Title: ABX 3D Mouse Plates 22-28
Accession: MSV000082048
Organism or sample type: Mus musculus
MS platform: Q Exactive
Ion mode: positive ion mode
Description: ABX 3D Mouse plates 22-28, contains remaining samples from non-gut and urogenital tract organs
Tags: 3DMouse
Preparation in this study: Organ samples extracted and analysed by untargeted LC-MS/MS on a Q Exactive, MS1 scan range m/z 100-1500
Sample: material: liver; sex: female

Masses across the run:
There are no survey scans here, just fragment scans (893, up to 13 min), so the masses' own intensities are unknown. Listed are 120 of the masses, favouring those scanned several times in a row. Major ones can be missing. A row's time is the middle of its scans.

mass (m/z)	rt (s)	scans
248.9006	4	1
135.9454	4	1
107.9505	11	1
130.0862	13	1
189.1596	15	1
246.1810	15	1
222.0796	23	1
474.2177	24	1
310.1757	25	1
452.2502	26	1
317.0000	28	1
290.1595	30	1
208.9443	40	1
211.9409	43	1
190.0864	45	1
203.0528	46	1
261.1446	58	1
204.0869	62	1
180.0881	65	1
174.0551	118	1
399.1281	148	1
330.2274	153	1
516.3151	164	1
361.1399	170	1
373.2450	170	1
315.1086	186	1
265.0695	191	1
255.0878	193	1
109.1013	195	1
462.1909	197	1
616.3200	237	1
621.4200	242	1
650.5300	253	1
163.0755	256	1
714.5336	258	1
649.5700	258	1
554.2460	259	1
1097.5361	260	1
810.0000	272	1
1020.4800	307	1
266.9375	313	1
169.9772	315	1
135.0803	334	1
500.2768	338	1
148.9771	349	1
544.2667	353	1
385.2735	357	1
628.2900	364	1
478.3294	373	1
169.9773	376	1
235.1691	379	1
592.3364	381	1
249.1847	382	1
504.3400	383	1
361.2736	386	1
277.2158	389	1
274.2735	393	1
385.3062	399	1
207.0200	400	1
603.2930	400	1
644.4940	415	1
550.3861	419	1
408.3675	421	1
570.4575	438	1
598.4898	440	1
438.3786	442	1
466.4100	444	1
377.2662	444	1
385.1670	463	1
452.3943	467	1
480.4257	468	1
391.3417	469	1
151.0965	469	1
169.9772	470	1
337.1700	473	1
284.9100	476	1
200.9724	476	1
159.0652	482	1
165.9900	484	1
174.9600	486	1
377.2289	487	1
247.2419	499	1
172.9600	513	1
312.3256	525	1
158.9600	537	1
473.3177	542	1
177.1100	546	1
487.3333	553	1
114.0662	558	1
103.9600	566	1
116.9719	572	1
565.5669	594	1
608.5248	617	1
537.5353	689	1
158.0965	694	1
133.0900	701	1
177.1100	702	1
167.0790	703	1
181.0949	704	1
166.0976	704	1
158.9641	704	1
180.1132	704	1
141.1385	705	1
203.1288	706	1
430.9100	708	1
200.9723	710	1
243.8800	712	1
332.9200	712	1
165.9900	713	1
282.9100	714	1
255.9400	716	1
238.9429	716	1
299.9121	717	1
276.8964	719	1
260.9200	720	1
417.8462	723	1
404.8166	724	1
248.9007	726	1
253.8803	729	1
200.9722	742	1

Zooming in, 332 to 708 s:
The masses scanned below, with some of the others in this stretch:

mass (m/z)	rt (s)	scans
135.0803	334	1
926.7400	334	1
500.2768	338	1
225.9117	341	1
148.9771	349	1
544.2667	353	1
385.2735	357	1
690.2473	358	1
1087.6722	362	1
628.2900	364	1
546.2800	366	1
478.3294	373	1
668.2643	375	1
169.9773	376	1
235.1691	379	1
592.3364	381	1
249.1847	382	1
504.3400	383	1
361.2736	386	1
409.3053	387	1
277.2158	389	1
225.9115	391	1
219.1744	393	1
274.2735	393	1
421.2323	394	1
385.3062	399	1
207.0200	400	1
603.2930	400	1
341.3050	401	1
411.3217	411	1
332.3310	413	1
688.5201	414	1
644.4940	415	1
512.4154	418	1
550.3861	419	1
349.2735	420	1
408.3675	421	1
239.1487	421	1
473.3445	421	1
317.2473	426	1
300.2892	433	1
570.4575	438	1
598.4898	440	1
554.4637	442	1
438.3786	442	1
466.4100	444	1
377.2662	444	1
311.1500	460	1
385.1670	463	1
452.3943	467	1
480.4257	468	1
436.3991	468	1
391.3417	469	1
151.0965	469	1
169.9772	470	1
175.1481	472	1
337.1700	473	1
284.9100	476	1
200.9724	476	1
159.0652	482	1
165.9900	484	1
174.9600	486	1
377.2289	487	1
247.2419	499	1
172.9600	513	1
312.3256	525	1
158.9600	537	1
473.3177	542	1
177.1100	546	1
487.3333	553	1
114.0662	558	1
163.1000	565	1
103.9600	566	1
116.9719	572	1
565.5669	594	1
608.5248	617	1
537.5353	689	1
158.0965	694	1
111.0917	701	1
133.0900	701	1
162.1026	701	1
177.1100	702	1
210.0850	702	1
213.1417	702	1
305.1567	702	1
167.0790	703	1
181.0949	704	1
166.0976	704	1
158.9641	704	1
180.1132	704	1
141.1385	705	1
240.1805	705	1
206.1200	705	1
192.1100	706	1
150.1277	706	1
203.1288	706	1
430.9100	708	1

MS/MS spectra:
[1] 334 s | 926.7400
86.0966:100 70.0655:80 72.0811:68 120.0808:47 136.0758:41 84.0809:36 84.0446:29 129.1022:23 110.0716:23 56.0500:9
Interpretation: Fragments with one fitting formula: 136.0758 C8H10NO+, 129.1022 C6H13N2O+, 120.0808 C8H10N+, 86.0966 C5H12N+, 84.0809 C5H10N+, 84.0446 C4H6NO+, 72.0811 C4H10N+, 70.0655 C4H8N+, 56.0500 C3H6N+. Commonly read as 136.0758 (tyrosine immonium), 120.0808 (phenylalanine immonium), 86.0966 (leucine or isoleucine immonium), though other structures fit. No confident formula. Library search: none.

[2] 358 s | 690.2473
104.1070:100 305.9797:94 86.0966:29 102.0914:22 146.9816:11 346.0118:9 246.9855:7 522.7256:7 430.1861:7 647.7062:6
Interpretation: Fragments with one fitting formula: 104.1070 C5H14NO+, 102.0914 C5H12NO+, 86.0966 C5H12N+. Commonly read as 104.1070 (choline), 86.0966 (leucine or isoleucine immonium), though other structures fit. No confident formula. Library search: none.

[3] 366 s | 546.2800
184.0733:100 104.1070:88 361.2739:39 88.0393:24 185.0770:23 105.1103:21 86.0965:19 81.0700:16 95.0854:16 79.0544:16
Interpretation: Ion formula C24H46NNaO9P+; adduct and structure open. Class: Glycerophospholipids. This ion alone may not settle the call.
Peak assignments: 79.0544 C6H7+ | 81.0700 C6H9+ | 86.0965 C5H12N+ | 88.0393 C3H6NO2+ | 95.0854 C7H11+ | 104.1070 C5H14NO+ | 361.2739 C23H37O3+

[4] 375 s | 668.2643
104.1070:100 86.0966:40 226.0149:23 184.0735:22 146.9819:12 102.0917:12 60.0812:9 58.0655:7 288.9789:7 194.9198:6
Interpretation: Fragments with one fitting formula: 104.1070 C5H14NO+, 102.0917 C5H12NO+, 86.0966 C5H12N+, 60.0812 C3H10N+, 58.0655 C3H8N+. Commonly read as 104.1070 (choline), though other structures fit. No confident formula. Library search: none.

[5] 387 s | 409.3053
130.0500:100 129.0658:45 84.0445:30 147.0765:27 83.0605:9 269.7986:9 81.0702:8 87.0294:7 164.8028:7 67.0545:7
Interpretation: A weak lead: FA 18:2 amide of glutamine, C23H40N2O4, [M+H]+.
Peak assignments: 67.0545 C5H7+ | 81.0702 C6H9+ | 83.0605 C4H7N2+ | 84.0445 C4H6NO+ | 129.0658 C5H9N2O2+ | 130.0500 C5H8NO3+ | 147.0765 C5H11N2O3+

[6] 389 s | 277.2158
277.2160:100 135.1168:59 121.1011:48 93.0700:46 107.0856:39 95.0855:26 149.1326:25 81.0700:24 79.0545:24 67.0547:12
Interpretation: Ion formula C18H29O2+; adduct and structure open.
Peak assignments: 67.0547 C5H7+ | 79.0545 C6H7+ loss of C12H22O2 | 81.0700 C6H9+ loss of C12H20O2 | 93.0700 C7H9+ loss of C11H20O2 | 95.0855 C7H11+ loss of C11H18O2 | 107.0856 C8H11+ loss of C10H18O2 | 121.1011 C9H13+ loss of C9H16O2 | 135.1168 C10H15+ loss of C8H14O2 | 149.1326 C11H17+ loss of C7H12O2 | 277.2160 precursor

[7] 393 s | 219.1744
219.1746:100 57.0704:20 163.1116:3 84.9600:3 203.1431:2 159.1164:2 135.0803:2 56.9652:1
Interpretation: Ion formula C15H23O+; adduct and structure open.
Peak assignments: 57.0704 C4H9+ loss of C11H14O | 135.0803 C9H11O+ loss of C6H12 | 159.1164 C12H15+ loss of C3H8O | 163.1116 C11H15O+ loss of C4H8 | 203.1431 C14H19O+ loss of CH4 | 219.1746 precursor

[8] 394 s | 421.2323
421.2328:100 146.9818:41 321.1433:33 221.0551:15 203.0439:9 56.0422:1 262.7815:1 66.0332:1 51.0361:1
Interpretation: Ion C18H39NaO7P+, likely [M+Na]+ of C18H39O7P; structure open. Class: Organic phosphoric acids and derivatives.
Ranked candidates for C18H39O7P [M+Na]+: Tri(butoxyethyl)phosphate, CCCCOCCOP(=O)(OCCOCCCC)OCCOCCCC (0.17) | other (0.83)
Peak assignments: 146.9818 C2H5NaO4P+ | 203.0439 C6H13NaO4P+ | 221.0551 C6H15NaO5P+ | 321.1433 C12H27NaO6P+ loss of C6H12O | 421.2328 precursor

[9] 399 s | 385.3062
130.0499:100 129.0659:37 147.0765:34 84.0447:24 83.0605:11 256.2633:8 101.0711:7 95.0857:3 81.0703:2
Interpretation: Neutral formula C21H40N2O4 ([M+H]+); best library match Gln-C16:0, SMILES CCCCCCCCCCCCCCCC(=O)NC(CCC(N)=O)C(=O)O. Chain isomers are possible.
Peak assignments: 81.0703 C6H9+ | 83.0605 C4H7N2+ | 84.0447 C4H6NO+ | 95.0857 C7H11+ | 101.0711 C4H9N2O+ | 129.0659 C5H9N2O2+ | 130.0499 C5H8NO3+ | 147.0765 C5H11N2O3+ | 256.2633 C16H34NO+ loss of C5H7NO3

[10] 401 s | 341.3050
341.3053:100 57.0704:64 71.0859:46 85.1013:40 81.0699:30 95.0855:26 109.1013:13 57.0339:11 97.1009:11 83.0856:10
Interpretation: Ion formula C21H41O3+; adduct and structure open. Class: Glycerolipids.
Peak assignments: 57.0339 C3H5O+ | 57.0704 C4H9+ | 71.0859 C5H11+ | 81.0699 C6H9+ | 83.0856 C6H11+ | 85.1013 C6H13+ | 95.0855 C7H11+ | 97.1009 C7H13+ | 109.1013 C8H13+ | 341.3053 precursor

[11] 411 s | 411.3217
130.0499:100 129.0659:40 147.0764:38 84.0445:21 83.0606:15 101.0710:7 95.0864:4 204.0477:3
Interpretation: Ion C23H43N2O4+, likely [M+H]+ of C23H42N2O4; structure open. Class: Carboxylic acids and derivatives.
Peak assignments: 83.0606 C4H7N2+ | 84.0445 C4H6NO+ | 101.0710 C4H9N2O+ | 129.0659 C5H9N2O2+ | 130.0499 C5H8NO3+ | 147.0764 C5H11N2O3+

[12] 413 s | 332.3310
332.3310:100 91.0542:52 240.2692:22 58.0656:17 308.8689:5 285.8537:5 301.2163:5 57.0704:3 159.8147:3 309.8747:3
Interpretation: [M]+ of C23H42N: Benzyl-dimethyl-tetradecylammonium, CCCCCCCCCCCCCC[N+](C)(C)Cc1ccccc1, or an isomer much like it. Class: Benzene and substituted derivatives.
Peak assignments: 57.0704 C4H9+ | 58.0656 C3H8N+ | 91.0542 C7H7+ | 240.2692 C16H34N+ loss of C7H8 | 332.3310 precursor

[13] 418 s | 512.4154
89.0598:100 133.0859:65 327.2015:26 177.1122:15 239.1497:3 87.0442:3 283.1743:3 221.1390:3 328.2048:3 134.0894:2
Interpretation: Ion C26H58NO8+, likely [M+NH4]+ of C26H54O8; structure open.
Peak assignments: 89.0598 C4H9O2+ | 133.0859 C6H13O3+ | 177.1122 C8H17O4+ | 327.2015 C14H31O8+ loss of C12H27N

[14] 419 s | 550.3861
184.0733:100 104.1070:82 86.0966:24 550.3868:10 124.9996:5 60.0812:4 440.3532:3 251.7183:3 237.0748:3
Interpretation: Fragments are those of a lysophosphatidylcholine. Mass fits LPC 20:1, C28H56NO7P, as [M+H]+. The chain is known only by its carbons and double bonds.
Peak assignments: 60.0812 C3H10N+ | 86.0966 C5H12N+ | 104.1070 C5H14NO+ | 124.9996 C2H6O4P+ | 184.0733 C5H15NO4P+ | 550.3868 precursor

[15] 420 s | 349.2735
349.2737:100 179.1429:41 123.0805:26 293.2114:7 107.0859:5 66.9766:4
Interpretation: Best ion formula, uncertain: C22H37O3+.
Peak assignments: 107.0859 C8H11+ | 123.0805 C8H11O+ | 179.1429 C12H19O+ loss of C10H18O2 | 293.2114 C18H29O3+ loss of C4H8 | 349.2737 precursor

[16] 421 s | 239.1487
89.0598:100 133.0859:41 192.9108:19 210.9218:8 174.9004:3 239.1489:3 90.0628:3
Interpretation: Ion formula C10H23O6+; adduct and structure open. Class: Organooxygen compounds. May be an in-source fragment.
Peak assignments: 89.0598 C4H9O2+ loss of C6H14O4 | 133.0859 C6H13O3+ loss of C4H10O3 | 239.1489 precursor

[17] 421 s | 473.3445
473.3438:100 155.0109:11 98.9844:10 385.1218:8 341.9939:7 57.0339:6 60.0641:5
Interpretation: Best ion formula, uncertain: C24H50NaO7+. This ion alone may not settle the call.

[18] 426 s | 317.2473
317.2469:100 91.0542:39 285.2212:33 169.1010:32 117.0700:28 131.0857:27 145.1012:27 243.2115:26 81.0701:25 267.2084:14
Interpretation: Ion formula C21H33O2+; adduct and structure open.
Peak assignments: 81.0701 C6H9+ | 91.0542 C7H7+ | 117.0700 C9H9+ | 131.0857 C10H11+ loss of C11H22O2 | 145.1012 C11H13+ loss of C10H20O2 | 169.1010 C13H13+ | 243.2115 C18H27+ loss of C3H6O2 | 285.2212 C20H29O+ loss of CH4O | 317.2469 precursor

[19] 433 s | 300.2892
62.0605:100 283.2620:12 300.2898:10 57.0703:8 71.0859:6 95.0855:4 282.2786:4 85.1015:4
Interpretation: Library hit: Palmitoylethanolamide; C18H37NO2; [M+H]+; CCCCCCCCCCCCCCCC(=O)NCCO. In shorthand, NAE 16:0. Chain isomers are possible. Belongs to Organic acids and derivatives / Carboximidic acids and derivatives.
Peak assignments: 57.0703 C4H9+ | 62.0605 C2H8NO+ | 71.0859 C5H11+ | 85.1015 C6H13+ | 95.0855 C7H11+ | 282.2786 C18H36NO+ loss of H2O | 283.2620 C18H35O2+ loss of NH3 | 300.2898 precursor

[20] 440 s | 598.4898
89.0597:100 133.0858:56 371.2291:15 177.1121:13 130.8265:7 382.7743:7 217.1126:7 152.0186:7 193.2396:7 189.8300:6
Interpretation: Ion C31H68NO9+, likely [M+NH4]+ of C31H64O9; structure open.
Ranked candidates for C31H64O9 [M+NH4]+: CCCCCCCCCCCCCCCOCCOCCOCCOCCOCCOCCOCCOCCO (0.26) | CCCCCCCCCCCCCC(C)OCCOCCOCCOCCOCCOCCOCCOCCO (in silico) (0.05) | CC(C)CCCC(C)CCCC(C)CCOCCOCCOCCOCCOCCOCCOCCOCCO (0.04) | other (0.65)
Peak assignments: 152.0186 C3H6NO6+ | 371.2291 C16H35O9+

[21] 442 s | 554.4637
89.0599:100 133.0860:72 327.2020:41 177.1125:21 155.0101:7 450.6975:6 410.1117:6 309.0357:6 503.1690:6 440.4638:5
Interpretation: Ion C29H64NO8+, likely [M+NH4]+ of C29H60O8; structure open.
Ranked candidates for C29H60O8 [M+NH4]+: CCCCCCCCCCCCCCCOCCOCCOCCOCCOCCOCCOCCO (0.24) | CCCCCCCCCCCCCC(C)OCCOCCOCCOCCOCCOCCOCCO (in silico) (0.06) | other (0.70)
Peak assignments: 327.2020 C14H31O8+

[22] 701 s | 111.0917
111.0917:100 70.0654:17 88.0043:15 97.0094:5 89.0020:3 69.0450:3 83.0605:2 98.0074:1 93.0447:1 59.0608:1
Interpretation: Ion formula C6H11N2+; adduct and structure open.

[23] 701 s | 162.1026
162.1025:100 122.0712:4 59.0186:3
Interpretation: Ion C9H12N3+, likely [M+H]+ of C9H11N3; structure open. This scan alone may not settle the call.
Peak assignments: 122.0712 C6H8N3+ loss of C3H4 | 162.1025 precursor

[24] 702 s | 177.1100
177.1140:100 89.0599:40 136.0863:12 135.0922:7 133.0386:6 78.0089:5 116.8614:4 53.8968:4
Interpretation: Possibly a dimer of the ion at 89.0599. No confident formula. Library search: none.

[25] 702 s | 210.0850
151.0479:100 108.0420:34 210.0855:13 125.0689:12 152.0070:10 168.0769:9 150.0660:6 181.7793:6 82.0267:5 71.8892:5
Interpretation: Best ion formula, uncertain: C7H13N3NaO3+.
Ranked candidates for C7H13N3O3 [M+Na]+: CC(=O)NC(=O)NC(C)NC(C)=O (in silico) (0.17) | other (0.83)
Peak assignments: 82.0267 C2H5NNaO+ loss of C5H8N2O2 | 108.0420 C4H7NNaO+ loss of C3H6N2O2 | 125.0689 C4H10N2NaO+ loss of C3H3NO2 | 150.0660 C7H8N3O+ | 151.0479 C5H8N2NaO2+ loss of C2H5NO | 152.0070 C3H3N3NaO3+ loss of C4H10 | 168.0769 C7H10N3O2+ | 210.0855 precursor

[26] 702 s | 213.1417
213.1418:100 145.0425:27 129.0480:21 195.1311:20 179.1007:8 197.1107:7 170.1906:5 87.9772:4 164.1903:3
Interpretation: Mass differences fit H2O to 195.1311. No confident formula. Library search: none.

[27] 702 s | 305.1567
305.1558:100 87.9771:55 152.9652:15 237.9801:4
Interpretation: [M+Na]+ of C12H26O7; best candidate, uncertain: Hexaethylene glycol, OCCOCCOCCOCCOCCOCCO. Class: Organooxygen compounds. This ion alone may not settle the call.

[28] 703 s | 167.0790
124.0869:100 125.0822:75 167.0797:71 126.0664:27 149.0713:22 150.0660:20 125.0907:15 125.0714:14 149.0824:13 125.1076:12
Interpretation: Fragments with one fitting formula: 126.0664 C5H8N3O+, 125.0822 C5H9N4+, 125.0714 C6H9N2O+. No confident formula. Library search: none.

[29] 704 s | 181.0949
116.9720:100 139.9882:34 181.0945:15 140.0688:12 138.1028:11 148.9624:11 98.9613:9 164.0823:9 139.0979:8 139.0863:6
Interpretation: Best ion formula, uncertain: C7H14N2NaO2+. Some main peaks are unassigned, so the spectrum may be mixed.

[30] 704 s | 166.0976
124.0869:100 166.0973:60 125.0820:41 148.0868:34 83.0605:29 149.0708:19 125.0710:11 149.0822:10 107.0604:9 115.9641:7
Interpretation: Ion C8H12N3O+, likely [M+H]+ of C8H11N3O; structure open.
Ranked candidates for C8H11N3O [M+H]+: N-(2,5-dimethylpyrimidin-4-yl)acetamide, CC(=O)Nc1nc(C)ncc1C (in silico) (0.09) | CC(=O)Nc1cnc(C)nc1C (in silico) (0.04) | CC(=O)Nc1nc(C)cnc1C (in silico) (0.04) | other (0.83)
Peak assignments: 83.0605 C4H7N2+ loss of C4H5NO | 107.0604 C6H7N2+ loss of C2H5NO | 124.0869 C6H10N3+ loss of C2H2O | 125.0710 C6H9N2O+ loss of C2H3N | 148.0868 C8H10N3+ loss of H2O | 149.0708 C8H9N2O+ loss of NH3 | 166.0973 precursor

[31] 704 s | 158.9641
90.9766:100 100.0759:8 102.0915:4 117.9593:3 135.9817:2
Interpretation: Reads as salt cluster ion.

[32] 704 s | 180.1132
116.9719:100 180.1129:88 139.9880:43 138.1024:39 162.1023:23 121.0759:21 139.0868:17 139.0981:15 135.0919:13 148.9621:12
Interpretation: Best ion formula, uncertain: C9H14N3O+.

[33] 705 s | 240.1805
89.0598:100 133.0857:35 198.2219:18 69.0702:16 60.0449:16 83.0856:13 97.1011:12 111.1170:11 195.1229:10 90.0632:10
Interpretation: [M+NH4]+ of C10H22O5; best candidate, uncertain: 3,6,9,12-Tetraoxatetradecan-1-ol, CCOCCOCCOCCOCCO.
Ranked candidates for C10H22O5 [M+NH4]+: 3,6,9,12-Tetraoxatetradecan-1-ol, CCOCCOCCOCCOCCO (0.54) | other (0.46)
Peak assignments: 69.0702 C5H9+ | 83.0856 C6H11+ | 89.0598 C4H9O2+ | 97.1011 C7H13+ | 111.1170 C8H15+ | 195.1229 C8H19O5+ loss of C2H7N

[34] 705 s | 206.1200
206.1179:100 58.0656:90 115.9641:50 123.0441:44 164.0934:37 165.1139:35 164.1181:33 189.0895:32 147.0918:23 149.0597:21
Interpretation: Fragments with one fitting formula: 58.0656 C3H8N+. No confident formula. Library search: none.

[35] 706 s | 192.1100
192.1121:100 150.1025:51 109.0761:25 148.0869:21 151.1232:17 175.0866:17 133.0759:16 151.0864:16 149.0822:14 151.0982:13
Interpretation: Fragments with one fitting formula: 150.1025 C8H12N3+, 149.0822 C7H9N4+, 148.0869 C8H10N3+, 109.0761 C6H9N2+. Ranked ion formulas (unconfirmed): C8H15N3NaO+, score 0.12. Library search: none.

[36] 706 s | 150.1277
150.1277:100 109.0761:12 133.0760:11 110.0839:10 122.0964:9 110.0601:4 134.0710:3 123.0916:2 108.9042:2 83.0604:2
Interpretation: Ion formula C10H16N+; adduct and structure open.

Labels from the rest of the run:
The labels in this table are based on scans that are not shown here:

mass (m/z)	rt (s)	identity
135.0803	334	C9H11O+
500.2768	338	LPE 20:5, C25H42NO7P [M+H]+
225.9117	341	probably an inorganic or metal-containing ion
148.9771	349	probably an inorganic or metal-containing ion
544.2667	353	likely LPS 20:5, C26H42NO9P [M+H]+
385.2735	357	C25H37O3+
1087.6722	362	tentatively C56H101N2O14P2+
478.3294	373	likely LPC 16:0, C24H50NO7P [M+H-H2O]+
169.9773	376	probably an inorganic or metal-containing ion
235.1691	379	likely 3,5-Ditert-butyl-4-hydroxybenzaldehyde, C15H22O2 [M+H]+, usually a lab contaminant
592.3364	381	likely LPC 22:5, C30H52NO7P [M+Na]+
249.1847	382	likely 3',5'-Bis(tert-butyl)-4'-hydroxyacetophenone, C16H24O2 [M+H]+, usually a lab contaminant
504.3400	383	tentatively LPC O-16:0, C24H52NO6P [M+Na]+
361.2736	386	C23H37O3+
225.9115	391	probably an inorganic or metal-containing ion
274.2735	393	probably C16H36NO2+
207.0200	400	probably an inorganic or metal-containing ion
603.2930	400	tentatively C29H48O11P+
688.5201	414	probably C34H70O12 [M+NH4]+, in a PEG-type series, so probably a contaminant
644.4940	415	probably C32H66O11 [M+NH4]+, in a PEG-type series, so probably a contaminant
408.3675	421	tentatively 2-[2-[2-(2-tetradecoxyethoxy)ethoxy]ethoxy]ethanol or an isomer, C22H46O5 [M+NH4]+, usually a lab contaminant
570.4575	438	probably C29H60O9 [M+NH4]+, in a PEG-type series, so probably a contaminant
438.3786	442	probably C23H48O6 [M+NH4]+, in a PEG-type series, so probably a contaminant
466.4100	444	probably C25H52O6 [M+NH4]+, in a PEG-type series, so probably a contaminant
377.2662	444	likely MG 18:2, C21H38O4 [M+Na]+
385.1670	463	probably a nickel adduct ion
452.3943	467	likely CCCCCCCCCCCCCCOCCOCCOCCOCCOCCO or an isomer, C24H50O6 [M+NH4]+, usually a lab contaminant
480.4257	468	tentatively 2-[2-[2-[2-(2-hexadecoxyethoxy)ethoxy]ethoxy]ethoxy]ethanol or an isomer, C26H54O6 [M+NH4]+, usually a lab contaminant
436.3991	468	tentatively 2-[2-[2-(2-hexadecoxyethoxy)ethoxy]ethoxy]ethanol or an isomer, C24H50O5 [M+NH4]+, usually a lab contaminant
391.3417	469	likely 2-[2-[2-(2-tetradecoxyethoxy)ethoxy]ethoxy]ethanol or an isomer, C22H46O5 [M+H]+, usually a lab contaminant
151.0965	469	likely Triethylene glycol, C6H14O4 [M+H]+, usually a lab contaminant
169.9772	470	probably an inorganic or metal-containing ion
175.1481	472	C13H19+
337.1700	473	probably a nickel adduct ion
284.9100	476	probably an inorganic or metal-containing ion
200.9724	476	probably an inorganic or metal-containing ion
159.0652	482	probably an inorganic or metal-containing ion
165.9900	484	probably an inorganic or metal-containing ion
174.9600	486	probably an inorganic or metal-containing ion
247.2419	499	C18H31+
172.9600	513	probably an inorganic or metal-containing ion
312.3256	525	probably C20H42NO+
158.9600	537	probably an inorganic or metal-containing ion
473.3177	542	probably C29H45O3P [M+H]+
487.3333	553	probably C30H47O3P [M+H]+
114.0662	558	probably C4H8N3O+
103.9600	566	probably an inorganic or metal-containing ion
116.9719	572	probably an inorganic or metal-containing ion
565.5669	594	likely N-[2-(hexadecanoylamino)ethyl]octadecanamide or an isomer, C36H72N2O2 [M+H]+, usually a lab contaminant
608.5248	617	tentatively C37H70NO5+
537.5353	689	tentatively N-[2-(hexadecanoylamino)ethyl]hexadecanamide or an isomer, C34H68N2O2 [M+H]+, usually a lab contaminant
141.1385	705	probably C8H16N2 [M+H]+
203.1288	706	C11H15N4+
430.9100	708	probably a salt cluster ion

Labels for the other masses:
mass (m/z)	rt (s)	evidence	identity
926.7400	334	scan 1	unknown
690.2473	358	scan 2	unknown
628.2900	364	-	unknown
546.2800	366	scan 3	probably C24H46NNaO9P+
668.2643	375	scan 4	unknown
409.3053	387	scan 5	tentatively FA 18:2 amide of glutamine, C23H40N2O4 [M+H]+
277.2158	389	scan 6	C18H29O2+
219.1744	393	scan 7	C15H23O+
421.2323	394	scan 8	probably C18H39O7P [M+Na]+
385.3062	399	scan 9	putatively Gln-C16:0 or an isomer, C21H40N2O4 [M+H]+
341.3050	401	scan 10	C21H41O3+
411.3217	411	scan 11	probably C23H42N2O4 [M+H]+
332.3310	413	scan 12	Benzyl-dimethyl-tetradecylammonium or an isomer, C23H42N [M]+, usually a lab contaminant
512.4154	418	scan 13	probably C26H54O8 [M+NH4]+, in a PEG-type series, so probably a contaminant
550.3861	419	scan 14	LPC 20:1, C28H56NO7P [M+H]+
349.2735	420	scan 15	tentatively C22H37O3+
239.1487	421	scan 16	C10H23O6+
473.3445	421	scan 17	tentatively C24H50NaO7+
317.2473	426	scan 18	C21H33O2+
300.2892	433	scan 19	putatively Palmitoylethanolamide or an isomer, C18H37NO2 [M+H]+
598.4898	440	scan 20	probably C31H64O9 [M+NH4]+, in a PEG-type series, so probably a contaminant
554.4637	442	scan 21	probably C29H60O8 [M+NH4]+, in a PEG-type series, so probably a contaminant
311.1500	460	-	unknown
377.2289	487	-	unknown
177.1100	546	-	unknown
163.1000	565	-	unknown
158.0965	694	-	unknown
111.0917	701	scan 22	probably C6H11N2+
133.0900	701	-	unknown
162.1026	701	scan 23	probably C9H11N3 [M+H]+
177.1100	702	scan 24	unknown
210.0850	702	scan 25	tentatively C7H13N3NaO3+
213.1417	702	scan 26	unknown
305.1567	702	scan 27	tentatively Hexaethylene glycol, C12H26O7 [M+Na]+, usually a lab contaminant
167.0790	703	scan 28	unknown
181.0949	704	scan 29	tentatively C7H14N2NaO2+ (the spectrum may be mixed)
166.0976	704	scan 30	probably C8H11N3O [M+H]+
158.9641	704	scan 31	probably a salt cluster ion
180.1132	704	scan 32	tentatively C9H14N3O+
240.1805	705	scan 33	tentatively 3,6,9,12-Tetraoxatetradecan-1-ol, C10H22O5 [M+NH4]+, usually a lab contaminant
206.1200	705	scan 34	unknown
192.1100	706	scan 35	unknown
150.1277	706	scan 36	probably C10H16N+